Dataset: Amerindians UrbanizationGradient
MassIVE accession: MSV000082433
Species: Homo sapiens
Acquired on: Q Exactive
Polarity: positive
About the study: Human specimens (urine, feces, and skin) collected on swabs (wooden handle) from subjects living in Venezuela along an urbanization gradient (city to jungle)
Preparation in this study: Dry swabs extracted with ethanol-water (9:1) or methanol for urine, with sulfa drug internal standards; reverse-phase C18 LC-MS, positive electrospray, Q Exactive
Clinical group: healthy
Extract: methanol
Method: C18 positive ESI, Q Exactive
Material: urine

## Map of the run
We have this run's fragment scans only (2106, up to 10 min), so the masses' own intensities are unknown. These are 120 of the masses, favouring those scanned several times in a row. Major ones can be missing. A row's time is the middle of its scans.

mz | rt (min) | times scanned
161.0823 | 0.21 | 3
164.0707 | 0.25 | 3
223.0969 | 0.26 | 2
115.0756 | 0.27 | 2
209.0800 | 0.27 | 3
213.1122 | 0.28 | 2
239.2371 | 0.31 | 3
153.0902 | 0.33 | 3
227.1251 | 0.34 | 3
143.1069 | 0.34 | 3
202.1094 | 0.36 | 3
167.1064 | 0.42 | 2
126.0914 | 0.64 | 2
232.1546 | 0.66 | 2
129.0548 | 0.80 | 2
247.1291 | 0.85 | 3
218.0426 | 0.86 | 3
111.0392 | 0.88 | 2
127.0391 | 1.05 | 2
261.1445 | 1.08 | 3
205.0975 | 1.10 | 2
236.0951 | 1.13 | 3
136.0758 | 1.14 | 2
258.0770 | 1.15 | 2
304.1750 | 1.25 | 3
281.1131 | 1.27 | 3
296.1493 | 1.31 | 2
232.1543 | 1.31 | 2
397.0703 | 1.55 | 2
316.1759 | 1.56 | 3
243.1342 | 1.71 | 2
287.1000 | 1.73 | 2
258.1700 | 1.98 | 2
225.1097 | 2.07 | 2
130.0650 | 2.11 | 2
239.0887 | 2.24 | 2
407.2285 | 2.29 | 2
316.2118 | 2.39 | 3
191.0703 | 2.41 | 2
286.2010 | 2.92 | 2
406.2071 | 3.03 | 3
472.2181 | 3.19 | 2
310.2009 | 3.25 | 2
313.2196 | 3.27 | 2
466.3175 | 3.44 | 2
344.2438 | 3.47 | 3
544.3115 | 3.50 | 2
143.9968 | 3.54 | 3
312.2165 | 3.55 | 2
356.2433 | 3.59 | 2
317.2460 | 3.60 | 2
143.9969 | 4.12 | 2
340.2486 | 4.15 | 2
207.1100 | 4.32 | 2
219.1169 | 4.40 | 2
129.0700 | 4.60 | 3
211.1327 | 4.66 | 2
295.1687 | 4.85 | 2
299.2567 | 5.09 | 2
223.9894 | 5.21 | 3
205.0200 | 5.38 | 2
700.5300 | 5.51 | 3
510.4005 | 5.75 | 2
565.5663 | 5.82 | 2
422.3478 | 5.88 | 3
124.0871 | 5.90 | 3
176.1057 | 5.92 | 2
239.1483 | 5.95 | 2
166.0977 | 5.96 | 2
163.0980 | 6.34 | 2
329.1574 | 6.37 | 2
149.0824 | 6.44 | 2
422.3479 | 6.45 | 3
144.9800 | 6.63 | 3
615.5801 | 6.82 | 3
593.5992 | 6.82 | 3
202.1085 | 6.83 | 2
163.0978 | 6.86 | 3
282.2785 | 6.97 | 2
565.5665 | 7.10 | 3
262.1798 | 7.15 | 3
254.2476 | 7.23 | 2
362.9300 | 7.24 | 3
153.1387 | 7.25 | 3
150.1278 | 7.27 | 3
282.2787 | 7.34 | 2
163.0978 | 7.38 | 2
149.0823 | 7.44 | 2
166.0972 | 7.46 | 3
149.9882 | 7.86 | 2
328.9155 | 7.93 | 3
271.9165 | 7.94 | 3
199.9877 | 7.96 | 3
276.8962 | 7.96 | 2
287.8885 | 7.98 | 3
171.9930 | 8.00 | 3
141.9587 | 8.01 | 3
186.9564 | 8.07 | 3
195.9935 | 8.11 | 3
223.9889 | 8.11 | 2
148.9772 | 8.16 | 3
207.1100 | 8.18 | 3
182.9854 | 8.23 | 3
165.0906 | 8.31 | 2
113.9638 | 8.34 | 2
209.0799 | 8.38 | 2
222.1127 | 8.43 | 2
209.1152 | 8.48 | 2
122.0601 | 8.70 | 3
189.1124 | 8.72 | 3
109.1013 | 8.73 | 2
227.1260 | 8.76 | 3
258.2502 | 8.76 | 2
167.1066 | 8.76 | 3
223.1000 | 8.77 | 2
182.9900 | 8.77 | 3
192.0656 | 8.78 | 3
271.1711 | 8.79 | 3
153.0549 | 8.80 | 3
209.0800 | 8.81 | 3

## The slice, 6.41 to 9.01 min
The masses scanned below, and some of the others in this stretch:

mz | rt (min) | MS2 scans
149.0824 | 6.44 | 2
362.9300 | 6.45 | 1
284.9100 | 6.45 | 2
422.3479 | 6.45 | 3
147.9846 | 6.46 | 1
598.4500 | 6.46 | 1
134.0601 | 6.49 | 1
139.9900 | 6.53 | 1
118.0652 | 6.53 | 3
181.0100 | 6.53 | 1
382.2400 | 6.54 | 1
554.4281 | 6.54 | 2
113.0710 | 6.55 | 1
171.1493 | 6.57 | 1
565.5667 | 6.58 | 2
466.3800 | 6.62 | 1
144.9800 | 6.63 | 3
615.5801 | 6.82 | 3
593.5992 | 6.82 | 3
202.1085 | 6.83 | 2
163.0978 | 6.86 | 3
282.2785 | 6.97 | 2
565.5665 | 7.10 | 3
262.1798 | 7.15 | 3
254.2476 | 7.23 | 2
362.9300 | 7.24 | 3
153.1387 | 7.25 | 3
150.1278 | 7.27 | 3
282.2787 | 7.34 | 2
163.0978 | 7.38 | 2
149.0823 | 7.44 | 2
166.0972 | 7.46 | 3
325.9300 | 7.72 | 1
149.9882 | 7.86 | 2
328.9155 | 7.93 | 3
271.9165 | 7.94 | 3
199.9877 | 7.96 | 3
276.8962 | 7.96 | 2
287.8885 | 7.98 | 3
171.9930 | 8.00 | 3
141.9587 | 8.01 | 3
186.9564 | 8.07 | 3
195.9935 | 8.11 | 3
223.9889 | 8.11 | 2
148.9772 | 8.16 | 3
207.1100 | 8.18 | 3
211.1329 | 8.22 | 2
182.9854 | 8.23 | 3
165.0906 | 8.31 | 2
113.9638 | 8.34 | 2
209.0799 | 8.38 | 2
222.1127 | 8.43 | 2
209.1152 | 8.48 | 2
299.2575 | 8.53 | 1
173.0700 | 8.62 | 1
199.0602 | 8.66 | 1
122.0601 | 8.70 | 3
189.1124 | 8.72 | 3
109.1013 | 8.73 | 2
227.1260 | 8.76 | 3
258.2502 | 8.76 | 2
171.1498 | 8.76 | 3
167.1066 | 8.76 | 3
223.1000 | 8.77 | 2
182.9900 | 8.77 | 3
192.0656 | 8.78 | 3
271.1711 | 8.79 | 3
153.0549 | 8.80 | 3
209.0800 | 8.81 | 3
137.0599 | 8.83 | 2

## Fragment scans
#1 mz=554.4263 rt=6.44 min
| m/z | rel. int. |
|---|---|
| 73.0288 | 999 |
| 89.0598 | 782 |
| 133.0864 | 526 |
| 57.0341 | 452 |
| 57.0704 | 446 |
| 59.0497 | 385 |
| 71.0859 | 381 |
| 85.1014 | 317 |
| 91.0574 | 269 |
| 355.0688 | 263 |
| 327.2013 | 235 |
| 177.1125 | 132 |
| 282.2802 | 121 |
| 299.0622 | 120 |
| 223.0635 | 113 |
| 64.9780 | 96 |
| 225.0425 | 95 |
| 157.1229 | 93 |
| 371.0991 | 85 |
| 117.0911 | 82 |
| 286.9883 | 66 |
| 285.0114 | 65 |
C28H60NO9+; most likely C28H56O9 as [M+NH4]+. No structure assigned. This scan alone may not settle the call. (p = 0.90).
Peak assignments:
- 57.0341 = C3H5O+
- 57.0704 = C4H9+
- 59.0497 = C3H7O+
- 71.0859 = C5H11+
- 73.0288 = C3H5O2+
- 85.1014 = C6H13+
- 89.0598 = C4H9O2+
- 117.0911 = C6H13O2+
- 133.0864 = C6H13O3+
- 157.1229 = C9H17O2+
- 177.1125 = C8H17O4+
- 282.2802 = C18H36NO+
- 327.2013 = C14H31O8+
Ranked candidates for C28H56O9 [M+NH4]+:
- CCCCCCCCCCCCCC(=O)OCCOCCOCCOCCOCCOCCOCCO, p=0.23
- not listed, p=0.77

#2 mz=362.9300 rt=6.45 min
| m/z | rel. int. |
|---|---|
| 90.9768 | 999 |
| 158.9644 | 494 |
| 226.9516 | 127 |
Reads as salt cluster ion. (p = 0.97)

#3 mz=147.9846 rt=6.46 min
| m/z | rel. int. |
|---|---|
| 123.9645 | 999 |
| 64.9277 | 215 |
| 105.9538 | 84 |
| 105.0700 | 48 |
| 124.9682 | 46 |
Reads as inorganic or metal-containing ion. (p = 0.80)

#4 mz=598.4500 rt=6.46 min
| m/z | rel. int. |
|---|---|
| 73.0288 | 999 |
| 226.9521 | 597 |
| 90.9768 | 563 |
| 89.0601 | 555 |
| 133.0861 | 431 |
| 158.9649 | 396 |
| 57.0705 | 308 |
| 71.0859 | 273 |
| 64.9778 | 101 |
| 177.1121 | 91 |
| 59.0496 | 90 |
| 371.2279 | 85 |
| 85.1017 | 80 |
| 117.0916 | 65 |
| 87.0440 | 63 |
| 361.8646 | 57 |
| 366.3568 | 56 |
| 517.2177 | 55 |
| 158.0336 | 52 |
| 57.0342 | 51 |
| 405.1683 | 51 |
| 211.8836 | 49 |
C30H64NO10+; most likely C30H60O10 as [M+NH4]+. No structure assigned. This scan alone may not settle the call. (p = 0.83).
Peak assignments:
- 57.0342 = C3H5O+
- 57.0705 = C4H9+
- 59.0496 = C3H7O+
- 71.0859 = C5H11+
- 73.0288 = C3H5O2+
- 85.1017 = C6H13+
- 87.0440 = C4H7O2+
- 89.0601 = C4H9O2+
- 117.0916 = C6H13O2+
- 133.0861 = C6H13O3+
- 177.1121 = C8H17O4+
- 371.2279 = C16H35O9+
Ranked candidates for C30H60O10 [M+NH4]+:
- CCCCCCCCCCCCCC(=O)OCCOCCOCCOCCOCCOCCOCCOCCO, p=0.38
- not listed, p=0.62

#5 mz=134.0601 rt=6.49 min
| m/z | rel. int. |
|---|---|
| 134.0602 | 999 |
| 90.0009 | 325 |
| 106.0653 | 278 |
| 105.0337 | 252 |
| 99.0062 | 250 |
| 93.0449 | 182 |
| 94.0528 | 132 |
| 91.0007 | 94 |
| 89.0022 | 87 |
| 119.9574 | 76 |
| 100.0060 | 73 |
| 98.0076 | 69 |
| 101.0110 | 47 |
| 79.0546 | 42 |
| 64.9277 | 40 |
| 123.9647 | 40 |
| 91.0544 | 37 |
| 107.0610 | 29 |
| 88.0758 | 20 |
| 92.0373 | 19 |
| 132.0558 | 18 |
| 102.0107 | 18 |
C8H8NO+; most likely C8H7NO as [M+H]+. No structure assigned.

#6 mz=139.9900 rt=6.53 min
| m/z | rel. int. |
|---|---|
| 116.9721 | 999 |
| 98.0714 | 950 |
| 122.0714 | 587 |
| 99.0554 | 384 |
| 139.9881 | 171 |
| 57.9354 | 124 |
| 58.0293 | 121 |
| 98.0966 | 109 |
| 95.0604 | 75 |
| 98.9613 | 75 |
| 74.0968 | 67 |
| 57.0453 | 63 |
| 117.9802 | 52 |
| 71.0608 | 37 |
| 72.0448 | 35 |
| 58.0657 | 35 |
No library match. No confident formula.

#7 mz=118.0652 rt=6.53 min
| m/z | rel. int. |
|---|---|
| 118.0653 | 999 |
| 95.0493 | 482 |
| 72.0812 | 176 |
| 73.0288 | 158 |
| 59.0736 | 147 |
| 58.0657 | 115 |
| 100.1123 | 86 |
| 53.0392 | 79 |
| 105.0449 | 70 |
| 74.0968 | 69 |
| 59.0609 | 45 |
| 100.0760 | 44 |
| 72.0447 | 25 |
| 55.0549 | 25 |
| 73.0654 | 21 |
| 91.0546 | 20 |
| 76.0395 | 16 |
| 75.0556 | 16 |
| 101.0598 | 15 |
Ion formula C8H8N+; adduct and structure open.

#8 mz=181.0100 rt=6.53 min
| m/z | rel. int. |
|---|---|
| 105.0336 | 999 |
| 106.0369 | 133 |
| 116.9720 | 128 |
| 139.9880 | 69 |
Reads as inorganic or metal-containing ion. This scan alone may not settle the call. (p = 0.78)

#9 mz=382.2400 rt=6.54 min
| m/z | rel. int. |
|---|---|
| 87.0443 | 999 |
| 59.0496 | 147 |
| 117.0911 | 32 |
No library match. No confident formula. By mass alone: 87.0443 C4H7O2+, 59.0496 C3H7O+.

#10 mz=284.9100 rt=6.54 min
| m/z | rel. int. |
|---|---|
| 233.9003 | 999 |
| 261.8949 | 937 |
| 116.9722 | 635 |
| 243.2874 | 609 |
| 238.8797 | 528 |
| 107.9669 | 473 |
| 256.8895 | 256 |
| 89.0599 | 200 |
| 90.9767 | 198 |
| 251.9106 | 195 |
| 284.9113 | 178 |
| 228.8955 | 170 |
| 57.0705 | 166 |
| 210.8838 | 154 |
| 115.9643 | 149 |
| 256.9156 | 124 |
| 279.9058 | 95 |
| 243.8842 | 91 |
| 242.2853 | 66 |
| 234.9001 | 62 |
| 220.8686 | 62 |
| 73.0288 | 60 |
Reads as inorganic or metal-containing ion. (p = 0.80)

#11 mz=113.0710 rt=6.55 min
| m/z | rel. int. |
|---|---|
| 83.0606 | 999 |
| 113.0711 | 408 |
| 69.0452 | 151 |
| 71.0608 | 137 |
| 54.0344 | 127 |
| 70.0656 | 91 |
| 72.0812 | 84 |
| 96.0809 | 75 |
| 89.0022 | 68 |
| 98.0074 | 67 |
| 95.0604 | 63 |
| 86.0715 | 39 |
C5H9N2O+; most likely C5H8N2O as [M+H]+. No structure assigned. (p = 0.77).
Peak assignments:
- 54.0344 = C3H4N+ (C2H5NO lost)
- 69.0452 = C3H5N2+ (C2H4O lost)
- 70.0656 = C4H8N+ (HNCO lost)
- 71.0608 = C3H7N2+ (C2H2O lost)
- 83.0606 = C4H7N2+ (CH2O lost)
- 95.0604 = C5H7N2+ (H2O lost)
- 113.0711 = C5H9N2O+ precursor

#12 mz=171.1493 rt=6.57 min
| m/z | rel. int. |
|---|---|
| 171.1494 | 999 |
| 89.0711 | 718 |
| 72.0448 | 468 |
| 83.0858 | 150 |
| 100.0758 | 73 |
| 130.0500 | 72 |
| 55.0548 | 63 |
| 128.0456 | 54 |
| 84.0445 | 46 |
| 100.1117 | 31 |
Tentatively 3-Cyclohexyl-1,1-dimethylurea, CN(C)C(=O)NC1CCCCC1 or a related isomer (C9H18N2O, [M+H]+). (p = 0.58).
Peak assignments:
- 55.0548 = C4H7+ (C5H12N2O lost)
- 72.0448 = C3H6NO+ (C6H13N lost)
- 83.0858 = C6H11+ (C3H8N2O lost)
- 84.0445 = C4H6NO+ (C5H13N lost)
- 89.0711 = C3H9N2O+ (C6H10 lost)
- 100.0758 = C5H10NO+ (C4H9N lost)
- 100.1117 = C6H14N+ (C3H5NO lost)
- 171.1494 = C9H19N2O+ precursor
Ranked candidates for C9H18N2O [M+H]+:
- 3-Cyclohexyl-1,1-dimethylurea, CN(C)C(=O)NC1CCCCC1, p=0.45
- not listed, p=0.55

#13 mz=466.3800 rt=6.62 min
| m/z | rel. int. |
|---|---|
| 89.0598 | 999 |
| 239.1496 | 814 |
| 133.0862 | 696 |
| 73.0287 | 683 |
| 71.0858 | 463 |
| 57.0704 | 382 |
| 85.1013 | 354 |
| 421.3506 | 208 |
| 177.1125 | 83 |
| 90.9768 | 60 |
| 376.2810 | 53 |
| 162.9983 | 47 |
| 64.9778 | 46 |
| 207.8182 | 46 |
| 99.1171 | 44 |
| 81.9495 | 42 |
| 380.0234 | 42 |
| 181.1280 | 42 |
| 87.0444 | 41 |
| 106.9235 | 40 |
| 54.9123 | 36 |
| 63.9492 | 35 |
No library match. No confident formula. By mass alone: 133.0862 C6H13O3+, 89.0598 C4H9O2+, 85.1013 C6H13+, 73.0287 C3H5O2+, 71.0858 C5H11+, 57.0704 C4H9+. Possible markers: 133.0862 (polyethylene glycol unit), 89.0598 (polyethylene glycol unit).

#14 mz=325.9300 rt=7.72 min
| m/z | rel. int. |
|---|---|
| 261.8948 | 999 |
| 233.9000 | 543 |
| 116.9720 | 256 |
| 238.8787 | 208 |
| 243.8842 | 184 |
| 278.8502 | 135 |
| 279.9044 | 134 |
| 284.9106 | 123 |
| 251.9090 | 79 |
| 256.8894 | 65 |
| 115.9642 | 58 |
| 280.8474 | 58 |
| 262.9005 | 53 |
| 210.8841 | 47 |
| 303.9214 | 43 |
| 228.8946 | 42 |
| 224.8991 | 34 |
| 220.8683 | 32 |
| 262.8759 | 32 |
Reads as inorganic or metal-containing ion. (p = 0.80)

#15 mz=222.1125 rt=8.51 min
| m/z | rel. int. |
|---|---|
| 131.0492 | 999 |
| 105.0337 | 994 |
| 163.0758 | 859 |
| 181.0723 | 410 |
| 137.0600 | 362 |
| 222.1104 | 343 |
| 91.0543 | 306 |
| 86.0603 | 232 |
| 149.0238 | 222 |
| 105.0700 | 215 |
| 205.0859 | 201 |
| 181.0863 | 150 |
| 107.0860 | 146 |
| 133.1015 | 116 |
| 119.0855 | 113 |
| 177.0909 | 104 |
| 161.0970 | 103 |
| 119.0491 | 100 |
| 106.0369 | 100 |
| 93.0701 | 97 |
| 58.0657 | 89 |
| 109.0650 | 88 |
Ion formula C12H16NO3+; adduct and structure open. (p = 0.99).
Peak assignments:
- 58.0657 = C3H8N+ (C9H8O3 lost)
- 86.0603 = C4H8NO+ (C8H8O2 lost)
- 91.0543 = C7H7+ (C5H9NO3 lost)
- 93.0701 = C7H9+ (C5H7NO3 lost)
- 105.0337 = C7H5O+ (C5H11NO2 lost)
- 105.0700 = C8H9+ (C4H7NO3 lost)
- 107.0860 = C8H11+ (C4H5NO3 lost)
- 109.0650 = C7H9O+ (C5H7NO2 lost)
- 119.0491 = C8H7O+ (C4H9NO2 lost)
- 119.0855 = C9H11+ (C3H5NO3 lost)
- 131.0492 = C9H7O+ (C3H9NO2 lost)
- 133.1015 = C10H13+ (C2H3NO3 lost)
- 137.0600 = C8H9O2+ (C4H7NO lost)
- 149.0238 = C8H5O3+ (C4H11N lost)
- 161.0970 = C11H13O+ (CH3NO2 lost)
- 163.0758 = C10H11O2+ (C2H5NO lost)
- 177.0909 = C11H13O2+ (CH3NO lost)
- 181.0863 = C10H13O3+ (C2H3N lost)
- 205.0859 = C12H13O3+ (NH3 lost)
- 222.1104 = C12H16NO3+ precursor

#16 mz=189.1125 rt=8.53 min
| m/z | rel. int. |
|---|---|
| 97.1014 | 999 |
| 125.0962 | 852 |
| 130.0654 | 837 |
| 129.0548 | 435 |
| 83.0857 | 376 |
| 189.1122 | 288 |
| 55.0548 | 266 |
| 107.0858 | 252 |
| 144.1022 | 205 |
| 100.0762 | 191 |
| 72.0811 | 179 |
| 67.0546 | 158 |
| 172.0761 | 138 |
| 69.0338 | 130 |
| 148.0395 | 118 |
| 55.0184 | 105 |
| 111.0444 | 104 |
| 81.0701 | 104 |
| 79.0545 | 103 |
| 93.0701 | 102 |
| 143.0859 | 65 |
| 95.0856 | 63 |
C9H17O4+; most likely C9H16O4 as [M+H]+. No structure assigned. (p = 0.97).
Peak assignments:
- 55.0184 = C3H3O+ (C6H14O3 lost)
- 55.0548 = C4H7+ (C5H10O4 lost)
- 67.0546 = C5H7+ (C4H10O4 lost)
- 69.0338 = C4H5O+ (C5H12O3 lost)
- 79.0545 = C6H7+
- 81.0701 = C6H9+ (C3H8O4 lost)
- 83.0857 = C6H11+ (C3H6O4 lost)
- 93.0701 = C7H9+
- 95.0856 = C7H11+ (C2H6O4 lost)
- 97.1014 = C7H13+ (C2H4O4 lost)
- 107.0858 = C8H11+
- 111.0444 = C6H7O2+
- 125.0962 = C8H13O+ (CH2O2 + H2O lost)
- 129.0548 = C6H9O3+ (C3H8O lost)
- 189.1122 = C9H17O4+ precursor

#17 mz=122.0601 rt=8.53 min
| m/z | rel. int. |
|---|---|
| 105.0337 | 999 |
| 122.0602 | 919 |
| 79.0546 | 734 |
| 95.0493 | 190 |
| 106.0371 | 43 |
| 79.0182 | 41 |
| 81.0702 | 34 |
Ion formula C7H8NO+; adduct and structure open. (p = 1.00). Likely class: Benzene and substituted derivatives.
Peak assignments:
- 79.0182 = C5H3O+ (C2H5N lost)
- 79.0546 = C6H7+ (HNCO lost)
- 95.0493 = C6H7O+ (HCN lost)
- 105.0337 = C7H5O+ (NH3 lost)
- 122.0602 = C7H8NO+ precursor

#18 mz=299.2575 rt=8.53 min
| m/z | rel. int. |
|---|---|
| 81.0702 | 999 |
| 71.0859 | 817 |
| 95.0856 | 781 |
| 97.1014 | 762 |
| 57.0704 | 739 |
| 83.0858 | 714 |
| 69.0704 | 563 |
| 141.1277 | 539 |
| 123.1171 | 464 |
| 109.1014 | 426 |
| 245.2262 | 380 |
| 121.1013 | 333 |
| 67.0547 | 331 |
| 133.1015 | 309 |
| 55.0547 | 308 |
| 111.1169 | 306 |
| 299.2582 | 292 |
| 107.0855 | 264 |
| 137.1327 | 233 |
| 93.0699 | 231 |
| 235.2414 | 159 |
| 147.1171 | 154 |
Ion formula C18H35O3+; adduct and structure open. (p = 1.00). Likely class: Fatty Acyls.
Peak assignments:
- 55.0547 = C4H7+
- 57.0704 = C4H9+
- 67.0547 = C5H7+
- 69.0704 = C5H9+
- 71.0859 = C5H11+
- 81.0702 = C6H9+
- 83.0858 = C6H11+
- 93.0699 = C7H9+
- 95.0856 = C7H11+
- 97.1014 = C7H13+
- 107.0855 = C8H11+
- 109.1014 = C8H13+ (C10H22O3 lost)
- 111.1169 = C8H15+ (C10H20O3 lost)
- 121.1013 = C9H13+
- 123.1171 = C9H15+ (C9H20O3 lost)
- 133.1015 = C10H13+
- 137.1327 = C10H17+ (C8H18O3 lost)
- 141.1277 = C9H17O+ (C9H18O2 lost)
- 147.1171 = C11H15+
- 235.2414 = C17H31+ (CH2O2 + H2O lost)
- 245.2262 = C18H29+ (3 H2O lost)
- 299.2582 = C18H35O3+ precursor

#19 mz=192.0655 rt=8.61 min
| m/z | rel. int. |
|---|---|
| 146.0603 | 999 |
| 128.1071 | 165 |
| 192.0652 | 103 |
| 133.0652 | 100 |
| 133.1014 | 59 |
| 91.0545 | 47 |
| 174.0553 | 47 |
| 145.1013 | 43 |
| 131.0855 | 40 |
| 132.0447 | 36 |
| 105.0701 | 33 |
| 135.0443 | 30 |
C10H10NO3+; most likely C10H9NO3 as [M+H]+. No structure assigned. (p = 0.96).
Peak assignments:
- 91.0545 = C7H7+ (C3H3NO3 lost)
- 133.0652 = C9H9O+ (CHNO2 lost)
- 146.0603 = C9H8NO+ (CH2O2 lost)
- 174.0553 = C10H8NO2+ (H2O lost)
- 192.0652 = C10H10NO3+ precursor
Ranked candidates for C10H9NO3 [M+H]+:
- 5-hydroxyindole-3-acetic acid, O=C(O)Cc1c[nH]c2ccc(O)cc12, p=0.11
- (2-oxo-2,3-dihydro-1H-indol-3-yl)acetic acid, O=C(O)CC1C(O)=Nc2ccccc21, p=0.04
- not listed, p=0.85

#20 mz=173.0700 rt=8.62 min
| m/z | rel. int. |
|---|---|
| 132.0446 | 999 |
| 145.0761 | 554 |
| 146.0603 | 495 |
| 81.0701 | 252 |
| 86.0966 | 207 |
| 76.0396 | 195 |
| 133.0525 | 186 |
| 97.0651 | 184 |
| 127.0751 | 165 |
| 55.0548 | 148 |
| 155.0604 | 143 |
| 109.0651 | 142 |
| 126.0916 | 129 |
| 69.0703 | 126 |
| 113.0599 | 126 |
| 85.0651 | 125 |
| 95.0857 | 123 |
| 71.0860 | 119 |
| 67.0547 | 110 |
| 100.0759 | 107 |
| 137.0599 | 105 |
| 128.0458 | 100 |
Ion formula probably C10H9N2O+.

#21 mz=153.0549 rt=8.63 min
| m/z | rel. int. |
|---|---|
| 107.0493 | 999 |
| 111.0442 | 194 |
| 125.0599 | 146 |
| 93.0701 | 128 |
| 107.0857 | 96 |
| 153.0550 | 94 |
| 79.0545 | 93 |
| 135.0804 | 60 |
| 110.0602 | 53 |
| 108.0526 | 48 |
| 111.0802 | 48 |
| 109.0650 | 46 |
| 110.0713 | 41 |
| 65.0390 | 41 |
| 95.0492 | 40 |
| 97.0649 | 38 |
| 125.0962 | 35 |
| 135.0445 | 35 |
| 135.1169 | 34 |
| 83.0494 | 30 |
Ion formula C8H9O3+; adduct and structure open. (p = 1.00).
Peak assignments:
- 65.0390 = C5H5+ (C3H4O3 lost)
- 79.0545 = C6H7+ (C2H2O3 lost)
- 107.0493 = C7H7O+ (CH2O2 lost)
- 109.0650 = C7H9O+ (CO2 lost)
- 111.0442 = C6H7O2+ (C2H2O lost)
- 125.0599 = C7H9O2+ (CO lost)
- 153.0550 = C8H9O3+ precursor

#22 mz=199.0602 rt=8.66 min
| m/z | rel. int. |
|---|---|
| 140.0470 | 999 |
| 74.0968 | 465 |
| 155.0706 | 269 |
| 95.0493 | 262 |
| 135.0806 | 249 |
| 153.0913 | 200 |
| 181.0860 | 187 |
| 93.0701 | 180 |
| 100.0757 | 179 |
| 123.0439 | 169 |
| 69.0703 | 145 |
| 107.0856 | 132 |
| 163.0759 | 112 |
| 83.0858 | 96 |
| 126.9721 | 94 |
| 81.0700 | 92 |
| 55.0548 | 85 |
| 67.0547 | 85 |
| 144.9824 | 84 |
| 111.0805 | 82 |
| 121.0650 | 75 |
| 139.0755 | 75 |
C9H11O5+; most likely C9H10O5 as [M+H]+. No structure assigned. (p = 0.99). Likely class: Benzene and substituted derivatives.
Peak assignments:
- 55.0548 = C4H7+ (C5H4O5 lost)
- 67.0547 = C5H7+ (C4H4O5 lost)
- 69.0703 = C5H9+ (C4H2O5 lost)
- 81.0700 = C6H9+ (C3H2O5 lost)
- 83.0858 = C6H11+ (C3O5 lost)
- 93.0701 = C7H9+ (C2H2O5 lost)
- 95.0493 = C6H7O+ (C3H4O4 lost)
- 111.0805 = C7H11O+ (C2O4 lost)
- 121.0650 = C8H9O+ (CH2O4 lost)
- 123.0439 = C7H7O2+ (C2H4O3 lost)
- 140.0470 = C7H8O3+•
- 155.0706 = C8H11O3+ (CO2 lost)
Ranked candidates for C9H10O5 [M+H]+:
- Syringic acid, COc1cc(C(=O)O)cc(OC)c1O, p=0.18
- 3-Hydroxy-4,5-dimethoxybenzoic acid, COc1cc(C(=O)O)cc(O)c1OC, p=0.14
- not listed, p=0.68

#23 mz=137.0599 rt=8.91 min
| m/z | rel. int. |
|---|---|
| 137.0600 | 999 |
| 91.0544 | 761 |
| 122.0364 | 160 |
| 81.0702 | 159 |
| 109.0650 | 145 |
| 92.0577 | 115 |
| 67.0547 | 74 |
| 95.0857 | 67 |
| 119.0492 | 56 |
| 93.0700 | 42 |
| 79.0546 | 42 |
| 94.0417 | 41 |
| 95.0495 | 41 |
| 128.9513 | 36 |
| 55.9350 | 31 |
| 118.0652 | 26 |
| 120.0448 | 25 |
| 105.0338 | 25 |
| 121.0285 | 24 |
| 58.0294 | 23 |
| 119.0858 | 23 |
Ion formula C8H9O2+; adduct and structure open. (p = 1.00).
Peak assignments:
- 67.0547 = C5H7+ (C3H2O2 lost)
- 79.0546 = C6H7+ (C2H2O2 lost)
- 81.0702 = C6H9+ (C2O2 lost)
- 91.0544 = C7H7+ (CH2O2 lost)
- 93.0700 = C7H9+ (CO2 lost)
- 95.0495 = C6H7O+ (C2H2O lost)
- 109.0650 = C7H9O+ (CO lost)
- 119.0492 = C8H7O+ (H2O lost)
- 122.0364 = C7H6O2+•
- 137.0600 = C8H9O2+ precursor

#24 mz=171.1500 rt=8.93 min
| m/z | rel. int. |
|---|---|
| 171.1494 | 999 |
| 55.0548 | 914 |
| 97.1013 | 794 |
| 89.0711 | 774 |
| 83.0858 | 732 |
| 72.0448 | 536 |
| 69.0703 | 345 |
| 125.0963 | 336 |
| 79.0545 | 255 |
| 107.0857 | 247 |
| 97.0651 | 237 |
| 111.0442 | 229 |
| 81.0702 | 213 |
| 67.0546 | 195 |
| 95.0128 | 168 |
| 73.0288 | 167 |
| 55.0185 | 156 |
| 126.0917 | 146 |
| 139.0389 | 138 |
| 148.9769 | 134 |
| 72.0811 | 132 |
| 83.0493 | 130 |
Ion formula C9H19N2O+; adduct and structure open. (p = 0.99).
Peak assignments:
- 55.0185 = C3H3O+ (C6H16N2 lost)
- 55.0548 = C4H7+ (C5H12N2O lost)
- 67.0546 = C5H7+ (C4H12N2O lost)
- 69.0703 = C5H9+ (C4H10N2O lost)
- 72.0448 = C3H6NO+ (C6H13N lost)
- 72.0811 = C4H10N+ (C5H9NO lost)
- 79.0545 = C6H7+
- 81.0702 = C6H9+ (C3H10N2O lost)
- 83.0493 = C5H7O+ (C4H12N2 lost)
- 83.0858 = C6H11+ (C3H8N2O lost)
- 89.0711 = C3H9N2O+ (C6H10 lost)
- 97.0651 = C6H9O+ (C3H10N2 lost)
- 97.1013 = C7H13+ (C2H6N2O lost)
- 107.0857 = C8H11+
- 125.0963 = C8H13O+ (CH6N2 lost)
- 126.0917 = C7H12NO+ (C2H7N lost)
- 171.1494 = C9H19N2O+ precursor

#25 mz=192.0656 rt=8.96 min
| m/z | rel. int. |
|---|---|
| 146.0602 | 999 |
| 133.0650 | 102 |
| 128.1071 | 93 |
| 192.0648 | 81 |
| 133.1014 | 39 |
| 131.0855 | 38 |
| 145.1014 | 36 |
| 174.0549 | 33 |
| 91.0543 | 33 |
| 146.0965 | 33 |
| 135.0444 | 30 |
C10H10NO3+; most likely C10H9NO3 as [M+H]+. No structure assigned. (p = 0.96).
Peak assignments:
- 133.0650 = C9H9O+ (CHNO2 lost)
- 146.0602 = C9H8NO+ (CH2O2 lost)
- 192.0648 = C10H10NO3+ precursor
Ranked candidates for C10H9NO3 [M+H]+:
- 5-hydroxyindole-3-acetic acid, O=C(O)Cc1c[nH]c2ccc(O)cc12, p=0.11
- (2-oxo-2,3-dihydro-1H-indol-3-yl)acetic acid, O=C(O)CC1C(O)=Nc2ccccc21, p=0.04
- not listed, p=0.85

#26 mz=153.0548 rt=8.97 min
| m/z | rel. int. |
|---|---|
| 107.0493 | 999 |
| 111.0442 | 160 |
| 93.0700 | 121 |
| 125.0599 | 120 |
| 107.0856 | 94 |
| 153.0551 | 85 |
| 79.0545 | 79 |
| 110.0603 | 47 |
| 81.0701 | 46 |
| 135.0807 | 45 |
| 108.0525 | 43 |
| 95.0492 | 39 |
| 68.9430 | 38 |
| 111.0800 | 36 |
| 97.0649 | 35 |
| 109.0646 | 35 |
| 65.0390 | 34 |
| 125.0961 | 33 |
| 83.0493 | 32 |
Ion formula C8H9O3+; adduct and structure open. (p = 1.00).
Peak assignments:
- 79.0545 = C6H7+ (C2H2O3 lost)
- 81.0701 = C6H9+ (C2O3 lost)
- 107.0493 = C7H7O+ (CH2O2 lost)
- 111.0442 = C6H7O2+ (C2H2O lost)
- 125.0599 = C7H9O2+ (CO lost)
- 153.0551 = C8H9O3+ precursor

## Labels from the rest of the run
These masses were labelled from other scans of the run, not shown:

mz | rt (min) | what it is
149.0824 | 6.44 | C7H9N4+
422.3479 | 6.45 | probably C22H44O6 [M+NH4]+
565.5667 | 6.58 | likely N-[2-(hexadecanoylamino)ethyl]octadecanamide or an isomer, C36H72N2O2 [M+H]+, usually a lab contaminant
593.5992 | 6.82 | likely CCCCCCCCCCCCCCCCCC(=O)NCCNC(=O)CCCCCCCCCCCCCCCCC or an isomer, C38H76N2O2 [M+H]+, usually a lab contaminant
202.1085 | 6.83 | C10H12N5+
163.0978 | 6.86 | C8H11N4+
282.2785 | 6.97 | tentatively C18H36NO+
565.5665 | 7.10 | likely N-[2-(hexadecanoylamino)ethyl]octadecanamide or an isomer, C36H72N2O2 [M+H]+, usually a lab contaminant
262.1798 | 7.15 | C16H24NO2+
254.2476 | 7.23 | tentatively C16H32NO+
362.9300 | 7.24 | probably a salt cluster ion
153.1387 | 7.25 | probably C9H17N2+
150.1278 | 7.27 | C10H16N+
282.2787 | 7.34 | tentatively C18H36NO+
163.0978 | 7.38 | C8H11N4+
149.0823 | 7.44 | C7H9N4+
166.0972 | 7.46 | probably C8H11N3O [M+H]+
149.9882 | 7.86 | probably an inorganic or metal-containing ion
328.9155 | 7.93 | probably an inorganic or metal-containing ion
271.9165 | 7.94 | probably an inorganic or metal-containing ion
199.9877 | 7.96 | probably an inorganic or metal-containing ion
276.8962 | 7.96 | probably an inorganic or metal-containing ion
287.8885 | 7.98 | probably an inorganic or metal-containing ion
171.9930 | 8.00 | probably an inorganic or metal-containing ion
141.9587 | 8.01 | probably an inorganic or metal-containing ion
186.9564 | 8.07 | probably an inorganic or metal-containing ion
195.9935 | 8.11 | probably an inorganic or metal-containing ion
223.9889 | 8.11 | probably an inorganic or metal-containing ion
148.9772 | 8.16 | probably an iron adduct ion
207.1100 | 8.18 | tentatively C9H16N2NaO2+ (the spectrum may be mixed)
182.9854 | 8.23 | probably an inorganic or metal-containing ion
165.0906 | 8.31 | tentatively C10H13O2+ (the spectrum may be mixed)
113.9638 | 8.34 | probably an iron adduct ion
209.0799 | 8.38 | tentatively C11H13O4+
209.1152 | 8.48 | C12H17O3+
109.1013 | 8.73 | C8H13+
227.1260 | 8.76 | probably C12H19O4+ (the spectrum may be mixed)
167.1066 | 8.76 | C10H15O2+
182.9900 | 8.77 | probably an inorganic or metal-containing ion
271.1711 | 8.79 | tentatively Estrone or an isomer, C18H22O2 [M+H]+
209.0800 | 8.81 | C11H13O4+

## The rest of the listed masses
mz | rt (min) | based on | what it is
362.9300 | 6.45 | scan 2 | probably a salt cluster ion
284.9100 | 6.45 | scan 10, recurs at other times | probably an inorganic or metal-containing ion (perhaps background, or a peak's tail)
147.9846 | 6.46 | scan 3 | probably an inorganic or metal-containing ion
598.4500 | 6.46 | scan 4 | probably C30H60O10 [M+NH4]+
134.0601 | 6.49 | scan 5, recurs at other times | probably C8H7NO [M+H]+ (perhaps background, or a peak's tail)
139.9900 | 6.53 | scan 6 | not assigned
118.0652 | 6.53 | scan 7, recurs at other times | probably C8H8N+ (perhaps background, or a peak's tail)
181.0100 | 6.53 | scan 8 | probably an inorganic or metal-containing ion
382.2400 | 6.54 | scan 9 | not assigned
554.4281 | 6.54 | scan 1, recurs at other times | probably C28H56O9 [M+NH4]+ (perhaps background, or a peak's tail)
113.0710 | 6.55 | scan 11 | probably C5H8N2O [M+H]+
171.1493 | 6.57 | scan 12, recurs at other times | tentatively 3-Cyclohexyl-1,1-dimethylurea or an isomer, C9H18N2O [M+H]+ (perhaps background, or a peak's tail)
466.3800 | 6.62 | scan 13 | not assigned
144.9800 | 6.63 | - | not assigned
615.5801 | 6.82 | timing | probably [M+Na]+ of the molecule that gives 593.5992 (C38H76N2O2), usually a lab contaminant
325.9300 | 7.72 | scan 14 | probably an inorganic or metal-containing ion
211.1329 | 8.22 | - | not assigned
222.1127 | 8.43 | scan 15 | C12H16NO3+
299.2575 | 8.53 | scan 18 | C18H35O3+
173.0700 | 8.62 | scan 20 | tentatively C10H9N2O+
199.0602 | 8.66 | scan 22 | probably C9H10O5 [M+H]+
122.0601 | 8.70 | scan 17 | C7H8NO+
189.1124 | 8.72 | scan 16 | probably C9H16O4 [M+H]+
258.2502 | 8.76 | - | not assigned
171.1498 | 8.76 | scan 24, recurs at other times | C9H19N2O+ (perhaps background, or a peak's tail)
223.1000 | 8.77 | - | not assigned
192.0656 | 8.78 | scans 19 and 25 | probably C10H9NO3 [M+H]+
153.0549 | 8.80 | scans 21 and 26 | C8H9O3+
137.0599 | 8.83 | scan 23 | C8H9O2+

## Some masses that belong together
- At 6.82 min, 2 masses probably come from one molecule, likely CCCCCCCCCCCCCCCCCC(=O)NCCNC(=O)CCCCCCCCCCCCCCCCC or an isomer (C38H76N2O2), usually a lab contaminant: 593.5992 [M+H]+ and 615.5801 [M+Na]+.